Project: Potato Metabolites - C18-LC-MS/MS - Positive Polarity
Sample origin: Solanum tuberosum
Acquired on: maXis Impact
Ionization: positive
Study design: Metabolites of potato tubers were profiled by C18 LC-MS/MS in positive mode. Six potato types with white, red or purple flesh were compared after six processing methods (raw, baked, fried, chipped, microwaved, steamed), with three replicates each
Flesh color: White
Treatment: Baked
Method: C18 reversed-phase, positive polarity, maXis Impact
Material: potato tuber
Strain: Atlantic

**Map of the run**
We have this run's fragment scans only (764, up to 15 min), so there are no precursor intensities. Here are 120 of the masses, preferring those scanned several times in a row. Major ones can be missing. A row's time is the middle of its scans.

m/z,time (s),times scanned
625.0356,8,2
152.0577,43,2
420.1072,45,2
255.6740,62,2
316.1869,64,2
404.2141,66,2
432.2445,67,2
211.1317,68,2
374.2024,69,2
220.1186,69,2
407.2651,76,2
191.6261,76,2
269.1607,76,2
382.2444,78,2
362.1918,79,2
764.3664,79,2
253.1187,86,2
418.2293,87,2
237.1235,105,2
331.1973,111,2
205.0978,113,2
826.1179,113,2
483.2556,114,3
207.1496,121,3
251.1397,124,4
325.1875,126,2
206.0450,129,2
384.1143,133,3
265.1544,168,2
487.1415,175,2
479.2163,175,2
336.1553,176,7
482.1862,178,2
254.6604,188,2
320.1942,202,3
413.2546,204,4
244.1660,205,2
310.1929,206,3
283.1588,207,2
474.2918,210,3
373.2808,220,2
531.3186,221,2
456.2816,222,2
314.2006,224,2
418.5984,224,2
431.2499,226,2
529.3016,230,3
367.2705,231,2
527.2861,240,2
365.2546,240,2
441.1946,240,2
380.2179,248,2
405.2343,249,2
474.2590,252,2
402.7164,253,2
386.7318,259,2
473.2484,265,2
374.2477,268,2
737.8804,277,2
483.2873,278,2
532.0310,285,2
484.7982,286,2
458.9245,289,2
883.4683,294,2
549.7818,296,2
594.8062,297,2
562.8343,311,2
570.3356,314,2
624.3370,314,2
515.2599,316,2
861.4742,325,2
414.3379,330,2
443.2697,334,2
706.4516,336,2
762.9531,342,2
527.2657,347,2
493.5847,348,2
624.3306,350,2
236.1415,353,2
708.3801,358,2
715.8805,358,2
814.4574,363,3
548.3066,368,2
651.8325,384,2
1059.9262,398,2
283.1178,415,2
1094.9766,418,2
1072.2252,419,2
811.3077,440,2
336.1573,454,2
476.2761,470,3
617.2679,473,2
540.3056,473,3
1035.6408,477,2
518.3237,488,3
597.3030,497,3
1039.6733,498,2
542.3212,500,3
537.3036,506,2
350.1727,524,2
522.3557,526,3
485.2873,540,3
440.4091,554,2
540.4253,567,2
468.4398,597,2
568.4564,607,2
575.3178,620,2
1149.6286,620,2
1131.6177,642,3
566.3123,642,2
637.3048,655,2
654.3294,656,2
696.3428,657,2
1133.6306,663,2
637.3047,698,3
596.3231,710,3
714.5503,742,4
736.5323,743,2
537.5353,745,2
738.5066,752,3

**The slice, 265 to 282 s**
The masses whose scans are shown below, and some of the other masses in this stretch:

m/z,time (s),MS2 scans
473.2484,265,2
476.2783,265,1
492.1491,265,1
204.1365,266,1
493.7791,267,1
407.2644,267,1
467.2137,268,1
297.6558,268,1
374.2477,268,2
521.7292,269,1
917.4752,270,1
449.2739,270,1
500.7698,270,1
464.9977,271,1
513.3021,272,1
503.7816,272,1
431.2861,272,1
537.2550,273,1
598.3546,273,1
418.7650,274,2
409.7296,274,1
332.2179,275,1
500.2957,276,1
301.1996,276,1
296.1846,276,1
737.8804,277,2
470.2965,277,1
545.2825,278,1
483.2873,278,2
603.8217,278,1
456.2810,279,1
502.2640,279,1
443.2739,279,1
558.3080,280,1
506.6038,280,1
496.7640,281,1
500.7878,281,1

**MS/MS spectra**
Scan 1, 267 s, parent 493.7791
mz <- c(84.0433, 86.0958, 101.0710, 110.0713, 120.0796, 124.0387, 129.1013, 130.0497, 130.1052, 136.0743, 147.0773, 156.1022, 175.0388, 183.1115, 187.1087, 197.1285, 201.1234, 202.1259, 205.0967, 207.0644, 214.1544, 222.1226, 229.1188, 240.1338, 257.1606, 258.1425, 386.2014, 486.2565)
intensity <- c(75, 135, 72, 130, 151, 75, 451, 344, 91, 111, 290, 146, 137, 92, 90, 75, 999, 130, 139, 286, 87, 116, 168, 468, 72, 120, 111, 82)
Small ions: 130.0497 C5H8NO3+, 101.0710 C4H9N2O+, 86.0958 C5H12N+.

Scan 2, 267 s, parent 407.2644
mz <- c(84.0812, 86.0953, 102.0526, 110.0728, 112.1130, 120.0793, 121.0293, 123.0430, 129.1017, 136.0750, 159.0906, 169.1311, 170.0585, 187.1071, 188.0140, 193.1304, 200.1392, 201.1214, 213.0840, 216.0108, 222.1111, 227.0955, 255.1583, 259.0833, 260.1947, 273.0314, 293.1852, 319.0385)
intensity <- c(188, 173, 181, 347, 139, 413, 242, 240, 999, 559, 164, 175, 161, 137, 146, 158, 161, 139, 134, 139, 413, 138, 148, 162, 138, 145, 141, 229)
[M+H]+ of C21H34N4O4; a weak lead is isoleucylphenylalanyllysine, CCC(C)C(N)C(=O)NC(Cc1ccccc1)C(=O)NC(CCCCN)C(=O)O or something close to it. (p = 0.51). Likely class: Polypeptides. A better scan would help confirm this.
Peaks: m/z 293.1852 C16H25N2O3+ | m/z 260.1947 C12H26N3O3+ | m/z 255.1583 C14H23O4+ | m/z 200.1392 C9H18N3O2+ | m/z 193.1304 C6H17N4O3+ | m/z 187.1071 C8H15N2O3+ | m/z 159.0906 C10H11N2+ | m/z 136.0750 C8H10NO+ | m/z 121.0293 C7H5O2+ | m/z 112.1130 C7H14N+ | m/z 86.0953 C5H12N+ | m/z 84.0812 C5H10N+

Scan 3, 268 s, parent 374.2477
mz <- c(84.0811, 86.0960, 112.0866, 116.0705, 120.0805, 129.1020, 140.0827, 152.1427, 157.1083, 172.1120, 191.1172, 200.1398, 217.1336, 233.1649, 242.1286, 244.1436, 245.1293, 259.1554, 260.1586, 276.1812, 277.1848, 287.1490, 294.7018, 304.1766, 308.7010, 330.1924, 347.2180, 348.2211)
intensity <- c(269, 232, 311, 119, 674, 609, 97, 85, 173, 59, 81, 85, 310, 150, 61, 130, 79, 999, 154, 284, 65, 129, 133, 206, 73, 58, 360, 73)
Small ions: 172.1120 C12H14N+, 116.0705 C5H10NO2+, 86.0960 C5H12N+, 84.0811 C5H10N+. Often a marker: 86.0960 (leucine or isoleucine immonium), 84.0811 (lysine or pipecolate immonium); isomers are possible.

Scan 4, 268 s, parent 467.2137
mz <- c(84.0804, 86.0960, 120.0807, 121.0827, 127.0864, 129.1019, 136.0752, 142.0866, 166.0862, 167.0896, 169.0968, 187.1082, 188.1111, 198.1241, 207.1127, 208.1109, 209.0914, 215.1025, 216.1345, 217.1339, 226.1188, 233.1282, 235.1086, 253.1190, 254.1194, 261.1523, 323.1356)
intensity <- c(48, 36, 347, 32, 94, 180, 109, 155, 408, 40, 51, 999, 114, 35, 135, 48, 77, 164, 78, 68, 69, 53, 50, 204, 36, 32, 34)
C21H31N4O8+; most likely C21H30N4O8 as [M+H]+. No structure assigned. (p = 0.97). Likely class: Polypeptides.
Ranked candidates for C21H30N4O8 [M+H]+: CC(C)C(NC(=O)C(N)CC(=O)O)C(=O)NC(CO)C(=O)NC(Cc1ccccc1)C(=O)O (in silico) 17% | O=CNC(CCCCNCC(=O)O)C(=O)NC(CO)C(=O)NC(Cc1ccccc1)C(=O)O (in silico) 3% | not listed 80%
Peaks: m/z 253.1190 C12H17N2O4+ | m/z 235.1086 C12H15N2O3+ | m/z 233.1282 C13H17N2O2+ | m/z 226.1188 C10H16N3O3+ | m/z 217.1339 C13H17N2O+ | m/z 216.1345 C9H18N3O3+ | m/z 215.1025 C9H15N2O4+ | m/z 209.0914 C10H13N2O3+ | m/z 208.1109 C15H14N+ | m/z 207.1127 C11H15N2O2+ | m/z 187.1082 C8H15N2O3+ | m/z 169.0968 C8H13N2O2+ | m/z 166.0862 C9H12NO2+ | m/z 142.0866 C7H12NO2+ | m/z 136.0752 C8H10NO+ | m/z 127.0864 C6H11N2O+ | m/z 84.0804 C5H10N+

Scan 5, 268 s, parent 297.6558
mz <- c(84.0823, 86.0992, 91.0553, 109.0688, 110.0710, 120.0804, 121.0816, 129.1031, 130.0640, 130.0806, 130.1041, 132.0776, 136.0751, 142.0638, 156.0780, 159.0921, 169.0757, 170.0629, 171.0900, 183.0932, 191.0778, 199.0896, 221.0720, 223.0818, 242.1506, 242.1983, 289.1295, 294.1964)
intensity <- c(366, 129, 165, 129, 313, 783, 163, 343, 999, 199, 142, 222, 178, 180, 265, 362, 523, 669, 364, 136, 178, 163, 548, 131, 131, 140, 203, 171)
Small ions: 91.0553 C7H7+. Often a marker: 91.0553 (benzyl or tropylium); isomers are possible.

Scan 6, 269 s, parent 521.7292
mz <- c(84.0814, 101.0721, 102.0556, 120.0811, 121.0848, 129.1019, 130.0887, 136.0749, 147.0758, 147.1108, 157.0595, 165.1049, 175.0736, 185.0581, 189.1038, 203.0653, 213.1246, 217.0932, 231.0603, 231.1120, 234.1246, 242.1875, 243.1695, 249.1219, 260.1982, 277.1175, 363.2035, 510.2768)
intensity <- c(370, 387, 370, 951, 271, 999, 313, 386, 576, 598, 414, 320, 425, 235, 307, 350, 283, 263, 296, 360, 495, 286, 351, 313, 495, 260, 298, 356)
Small ions: 102.0556 C4H8NO2+, 101.0721 C4H9N2O+, 84.0814 C5H10N+. Often a marker: 84.0814 (lysine or pipecolate immonium); isomers are possible.

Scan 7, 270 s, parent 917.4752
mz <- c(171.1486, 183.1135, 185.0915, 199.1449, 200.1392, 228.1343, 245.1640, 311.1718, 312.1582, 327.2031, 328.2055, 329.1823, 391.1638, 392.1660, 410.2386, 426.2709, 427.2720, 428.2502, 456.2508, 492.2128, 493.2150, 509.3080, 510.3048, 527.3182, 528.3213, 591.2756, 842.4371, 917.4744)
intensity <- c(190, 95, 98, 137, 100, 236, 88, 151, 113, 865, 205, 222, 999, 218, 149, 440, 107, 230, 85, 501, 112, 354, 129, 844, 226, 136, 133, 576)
C39H69N10O13S+; most likely C39H68N10O13S as [M+H]+. No structure assigned. (p = 0.77). Likely class: Carboxylic acids and derivatives.
Ranked candidates for C39H68N10O13S [M+H]+: CSCCC(NC(=O)C(CO)NC(=O)C1CCCN1C(=O)C(NC(=O)C(NC(=O)C(CCC(N)=O)NC(=O)C(NC(=O)C(N)C(C)C)C(C)C)C(C)C)C(C)O)C(=O)NCC(=O)O (in silico) 15% | not listed 85%
Peaks: m/z 917.4744 C39H69N10O13S+ (precursor) | m/z 245.1640 C15H21N2O+ | m/z 200.1392 C9H18N3O2+ | m/z 199.1449 C10H19N2O2+ | m/z 171.1486 C9H19N2O+

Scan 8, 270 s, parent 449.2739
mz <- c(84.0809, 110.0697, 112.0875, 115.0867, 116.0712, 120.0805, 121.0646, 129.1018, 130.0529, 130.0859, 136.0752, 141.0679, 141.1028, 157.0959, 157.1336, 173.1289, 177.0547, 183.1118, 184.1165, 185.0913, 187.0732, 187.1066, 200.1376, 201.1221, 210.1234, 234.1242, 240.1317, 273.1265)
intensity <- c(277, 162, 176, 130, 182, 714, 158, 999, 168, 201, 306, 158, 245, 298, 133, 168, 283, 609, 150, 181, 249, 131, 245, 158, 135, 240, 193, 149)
Small ions: 116.0712 C5H10NO2+, 115.0867 C5H11N2O+, 84.0809 C5H10N+. Often a marker: 84.0809 (lysine or pipecolate immonium); isomers are possible.

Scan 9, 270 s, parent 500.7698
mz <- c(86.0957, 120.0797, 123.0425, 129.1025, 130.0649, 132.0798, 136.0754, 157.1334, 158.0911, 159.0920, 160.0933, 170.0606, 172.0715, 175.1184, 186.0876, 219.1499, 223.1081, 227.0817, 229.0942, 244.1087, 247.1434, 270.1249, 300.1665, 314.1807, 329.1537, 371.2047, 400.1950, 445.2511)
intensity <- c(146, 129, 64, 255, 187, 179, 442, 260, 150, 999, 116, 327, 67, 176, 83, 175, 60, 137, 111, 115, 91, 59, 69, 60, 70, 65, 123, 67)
Small ions: 130.0649 C9H8N+, 86.0957 C5H12N+. Often a marker: 130.0649 (indole methylene); isomers are possible.

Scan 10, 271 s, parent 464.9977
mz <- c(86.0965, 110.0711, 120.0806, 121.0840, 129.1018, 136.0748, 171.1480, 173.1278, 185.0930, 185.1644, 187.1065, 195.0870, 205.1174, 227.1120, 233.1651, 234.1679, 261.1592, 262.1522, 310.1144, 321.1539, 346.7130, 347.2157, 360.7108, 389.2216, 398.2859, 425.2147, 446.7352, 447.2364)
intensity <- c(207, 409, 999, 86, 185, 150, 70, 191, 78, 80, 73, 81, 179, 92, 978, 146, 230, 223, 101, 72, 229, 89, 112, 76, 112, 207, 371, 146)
Small ions: 86.0965 C5H12N+.

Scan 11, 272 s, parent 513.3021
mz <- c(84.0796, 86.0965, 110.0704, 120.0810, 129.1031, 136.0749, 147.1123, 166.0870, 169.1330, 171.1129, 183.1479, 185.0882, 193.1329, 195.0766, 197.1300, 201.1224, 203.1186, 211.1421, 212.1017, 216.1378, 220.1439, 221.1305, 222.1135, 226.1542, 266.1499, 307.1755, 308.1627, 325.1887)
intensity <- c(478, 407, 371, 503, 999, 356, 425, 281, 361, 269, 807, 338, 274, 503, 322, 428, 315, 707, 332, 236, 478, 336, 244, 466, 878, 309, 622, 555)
C23H41N6O7+; most likely C23H40N6O7 as [M+H]+. No structure assigned. A better scan would help confirm this. (p = 0.86).
Peaks: m/z 266.1499 C13H20N3O3+ | m/z 226.1542 C11H20N3O2+ | m/z 222.1135 C12H16NO3+ | m/z 221.1305 C17H17+ | m/z 220.1439 C12H18N3O+ | m/z 216.1378 C14H18NO+ | m/z 203.1186 C12H15N2O+ | m/z 201.1224 C9H17N2O3+ | m/z 197.1300 C10H17N2O2+ | m/z 195.0766 C9H11N2O3+ | m/z 193.1329 C11H17N2O+ | m/z 171.1129 C8H15N2O2+ | m/z 169.1330 C9H17N2O+ | m/z 166.0870 C9H12NO2+ | m/z 147.1123 C6H15N2O2+ | m/z 136.0749 C8H10NO+ | m/z 110.0704 C5H8N3+ | m/z 86.0965 C5H12N+ | m/z 84.0796 C5H10N+

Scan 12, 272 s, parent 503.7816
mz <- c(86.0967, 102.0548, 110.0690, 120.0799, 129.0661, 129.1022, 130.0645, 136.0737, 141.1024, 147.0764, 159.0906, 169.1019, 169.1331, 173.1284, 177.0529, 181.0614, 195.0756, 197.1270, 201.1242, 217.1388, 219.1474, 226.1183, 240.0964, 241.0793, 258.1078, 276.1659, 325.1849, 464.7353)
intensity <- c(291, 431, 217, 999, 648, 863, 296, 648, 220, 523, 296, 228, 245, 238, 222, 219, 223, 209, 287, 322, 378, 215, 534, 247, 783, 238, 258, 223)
Small ions: 169.1019 C13H13+, 102.0548 C4H8NO2+, 86.0967 C5H12N+. Often a marker: 86.0967 (leucine or isoleucine immonium); isomers are possible.

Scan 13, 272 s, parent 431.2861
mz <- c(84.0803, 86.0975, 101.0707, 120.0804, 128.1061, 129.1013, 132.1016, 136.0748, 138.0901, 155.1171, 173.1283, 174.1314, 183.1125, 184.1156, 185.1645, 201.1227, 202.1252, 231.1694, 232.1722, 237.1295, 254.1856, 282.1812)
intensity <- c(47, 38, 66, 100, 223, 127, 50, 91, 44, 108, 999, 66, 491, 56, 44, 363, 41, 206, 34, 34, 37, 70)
C20H39N4O6+; most likely C20H38N4O6 as [M+H]+. No structure assigned. (p = 0.98).
Peaks: m/z 282.1812 C14H24N3O3+ | m/z 231.1694 C11H23N2O3+ | m/z 201.1227 C9H17N2O3+ | m/z 185.1645 C10H21N2O+ | m/z 183.1125 C9H15N2O2+ | m/z 173.1283 C8H17N2O2+ | m/z 155.1171 C8H15N2O+ | m/z 136.0748 C8H10NO+ | m/z 132.1016 C6H14NO2+ | m/z 128.1061 C7H14NO+ | m/z 101.0707 C4H9N2O+ | m/z 84.0803 C5H10N+

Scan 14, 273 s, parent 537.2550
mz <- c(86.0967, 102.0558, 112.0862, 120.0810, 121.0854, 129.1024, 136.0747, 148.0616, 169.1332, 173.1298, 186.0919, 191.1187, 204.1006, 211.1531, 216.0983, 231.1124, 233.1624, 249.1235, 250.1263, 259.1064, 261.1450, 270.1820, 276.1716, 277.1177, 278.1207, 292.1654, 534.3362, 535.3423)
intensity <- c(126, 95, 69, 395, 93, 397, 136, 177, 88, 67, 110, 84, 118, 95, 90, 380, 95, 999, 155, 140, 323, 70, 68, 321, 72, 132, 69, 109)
C25H37N4O9+; most likely C25H36N4O9 as [M+H]+. No structure assigned. (p = 0.97). Likely class: Polypeptides.
Peaks: m/z 292.1654 C15H22N3O3+ | m/z 277.1177 C14H17N2O4+ | m/z 276.1716 C15H22N3O2+ | m/z 270.1820 C13H24N3O3+ | m/z 261.1450 C11H21N2O5+ | m/z 259.1064 C14H15N2O3+ | m/z 249.1235 C13H17N2O3+ | m/z 231.1124 C13H15N2O2+ | m/z 216.0983 C8H14N3O4+ | m/z 191.1187 C11H15N2O+ | m/z 186.0919 C12H12NO+ | m/z 173.1298 C8H17N2O2+ | m/z 169.1332 C9H17N2O+ | m/z 148.0616 C5H10NO4+ | m/z 136.0747 C8H10NO+ | m/z 112.0862 C5H10N3+ | m/z 102.0558 C4H8NO2+ | m/z 86.0967 C5H12N+

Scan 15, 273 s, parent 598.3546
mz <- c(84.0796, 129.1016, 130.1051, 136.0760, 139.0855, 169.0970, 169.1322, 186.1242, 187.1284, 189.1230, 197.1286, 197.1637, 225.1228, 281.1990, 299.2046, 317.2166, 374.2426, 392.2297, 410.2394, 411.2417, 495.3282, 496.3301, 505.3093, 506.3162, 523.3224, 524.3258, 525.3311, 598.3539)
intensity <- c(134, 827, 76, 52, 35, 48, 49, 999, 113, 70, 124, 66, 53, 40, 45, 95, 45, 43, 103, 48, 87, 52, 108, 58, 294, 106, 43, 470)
C27H48N7O8+; most likely C27H47N7O8 as [M+H]+. No structure assigned. (p = 0.90). Likely class: Polypeptides.
Peaks: m/z 598.3539 C27H48N7O8+ (precursor) | m/z 523.3224 C25H43N6O6+ (C2H5NO2 lost) | m/z 506.3162 C22H44N5O8+ (C5H4N2 lost) | m/z 495.3282 C24H43N6O5+ | m/z 410.2394 C19H32N5O5+ | m/z 317.2166 C14H29N4O4+ | m/z 299.2046 C9H27N6O5+ | m/z 225.1228 C11H17N2O3+ | m/z 197.1286 C10H17N2O2+ | m/z 189.1230 C8H17N2O3+ | m/z 186.1242 C8H16N3O2+ | m/z 169.0970 C8H13N2O2+ | m/z 136.0760 C8H10NO+ | m/z 84.0796 C5H10N+

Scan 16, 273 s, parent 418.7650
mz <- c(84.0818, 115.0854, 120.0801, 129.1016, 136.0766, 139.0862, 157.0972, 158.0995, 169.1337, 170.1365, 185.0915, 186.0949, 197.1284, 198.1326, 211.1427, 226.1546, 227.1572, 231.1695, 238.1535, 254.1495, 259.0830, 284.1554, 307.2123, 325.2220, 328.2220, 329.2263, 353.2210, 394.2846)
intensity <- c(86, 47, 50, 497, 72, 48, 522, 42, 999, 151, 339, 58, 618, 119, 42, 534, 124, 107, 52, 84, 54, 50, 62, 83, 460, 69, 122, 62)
Small ions: 136.0766 C8H10NO+, 84.0818 C5H10N+.

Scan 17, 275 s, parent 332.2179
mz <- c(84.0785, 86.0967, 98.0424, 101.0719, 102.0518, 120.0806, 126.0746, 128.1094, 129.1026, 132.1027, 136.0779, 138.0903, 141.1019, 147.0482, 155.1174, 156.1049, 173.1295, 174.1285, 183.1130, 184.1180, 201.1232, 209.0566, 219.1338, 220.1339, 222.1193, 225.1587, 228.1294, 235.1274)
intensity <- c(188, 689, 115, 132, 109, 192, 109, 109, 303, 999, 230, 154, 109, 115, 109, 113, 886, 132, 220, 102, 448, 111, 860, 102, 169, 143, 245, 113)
C15H30N3O5+; most likely C15H29N3O5 as [M+H]+. No structure assigned. (p = 0.98).
Peaks: m/z 235.1274 C9H19N2O5+ (C6H11N lost) | m/z 225.1587 C12H21N2O2+ | m/z 220.1339 C13H18NO2+ | m/z 219.1338 C9H19N2O4+ | m/z 201.1232 C9H17N2O3+ | m/z 183.1130 C9H15N2O2+ | m/z 174.1285 C12H16N+ | m/z 173.1295 C8H17N2O2+ | m/z 155.1174 C8H15N2O+ | m/z 141.1019 C7H13N2O+ | m/z 138.0903 C8H12NO+ | m/z 132.1027 C6H14NO2+ | m/z 101.0719 C4H9N2O+ | m/z 86.0967 C5H12N+

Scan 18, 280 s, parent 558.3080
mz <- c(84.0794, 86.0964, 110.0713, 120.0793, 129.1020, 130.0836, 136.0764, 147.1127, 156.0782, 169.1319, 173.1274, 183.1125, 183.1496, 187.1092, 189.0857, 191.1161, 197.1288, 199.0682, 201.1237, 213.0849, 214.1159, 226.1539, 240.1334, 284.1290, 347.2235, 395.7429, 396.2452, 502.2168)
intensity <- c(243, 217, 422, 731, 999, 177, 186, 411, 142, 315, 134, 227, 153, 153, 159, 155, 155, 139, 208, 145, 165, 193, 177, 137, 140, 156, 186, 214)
Small ions: 86.0964 C5H12N+, 84.0794 C5H10N+. Often a marker: 86.0964 (leucine or isoleucine immonium), 84.0794 (lysine or pipecolate immonium); isomers are possible.

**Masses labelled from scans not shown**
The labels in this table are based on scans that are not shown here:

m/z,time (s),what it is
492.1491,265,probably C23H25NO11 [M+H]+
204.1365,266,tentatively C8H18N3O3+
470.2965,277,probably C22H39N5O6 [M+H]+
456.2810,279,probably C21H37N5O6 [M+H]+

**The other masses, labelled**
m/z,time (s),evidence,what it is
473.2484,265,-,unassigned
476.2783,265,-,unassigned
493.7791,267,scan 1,unassigned
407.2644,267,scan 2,"tentatively isoleucylphenylalanyllysine or an isomer, C21H34N4O4 [M+H]+"
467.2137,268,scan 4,probably C21H30N4O8 [M+H]+
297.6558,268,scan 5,unassigned
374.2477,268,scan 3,unassigned
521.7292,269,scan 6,unassigned
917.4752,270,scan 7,probably C39H68N10O13S [M+H]+
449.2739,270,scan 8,unassigned
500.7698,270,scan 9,unassigned
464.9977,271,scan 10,unassigned
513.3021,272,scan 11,probably C23H40N6O7 [M+H]+
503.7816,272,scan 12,unassigned
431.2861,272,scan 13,probably C20H38N4O6 [M+H]+
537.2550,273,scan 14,probably C25H36N4O9 [M+H]+
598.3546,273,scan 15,probably C27H47N7O8 [M+H]+
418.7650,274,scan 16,unassigned
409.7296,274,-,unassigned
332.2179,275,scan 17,probably C15H29N3O5 [M+H]+
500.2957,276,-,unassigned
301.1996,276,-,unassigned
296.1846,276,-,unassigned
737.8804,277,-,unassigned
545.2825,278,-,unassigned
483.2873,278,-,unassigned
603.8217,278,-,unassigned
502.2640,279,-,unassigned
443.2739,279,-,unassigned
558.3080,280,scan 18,unassigned
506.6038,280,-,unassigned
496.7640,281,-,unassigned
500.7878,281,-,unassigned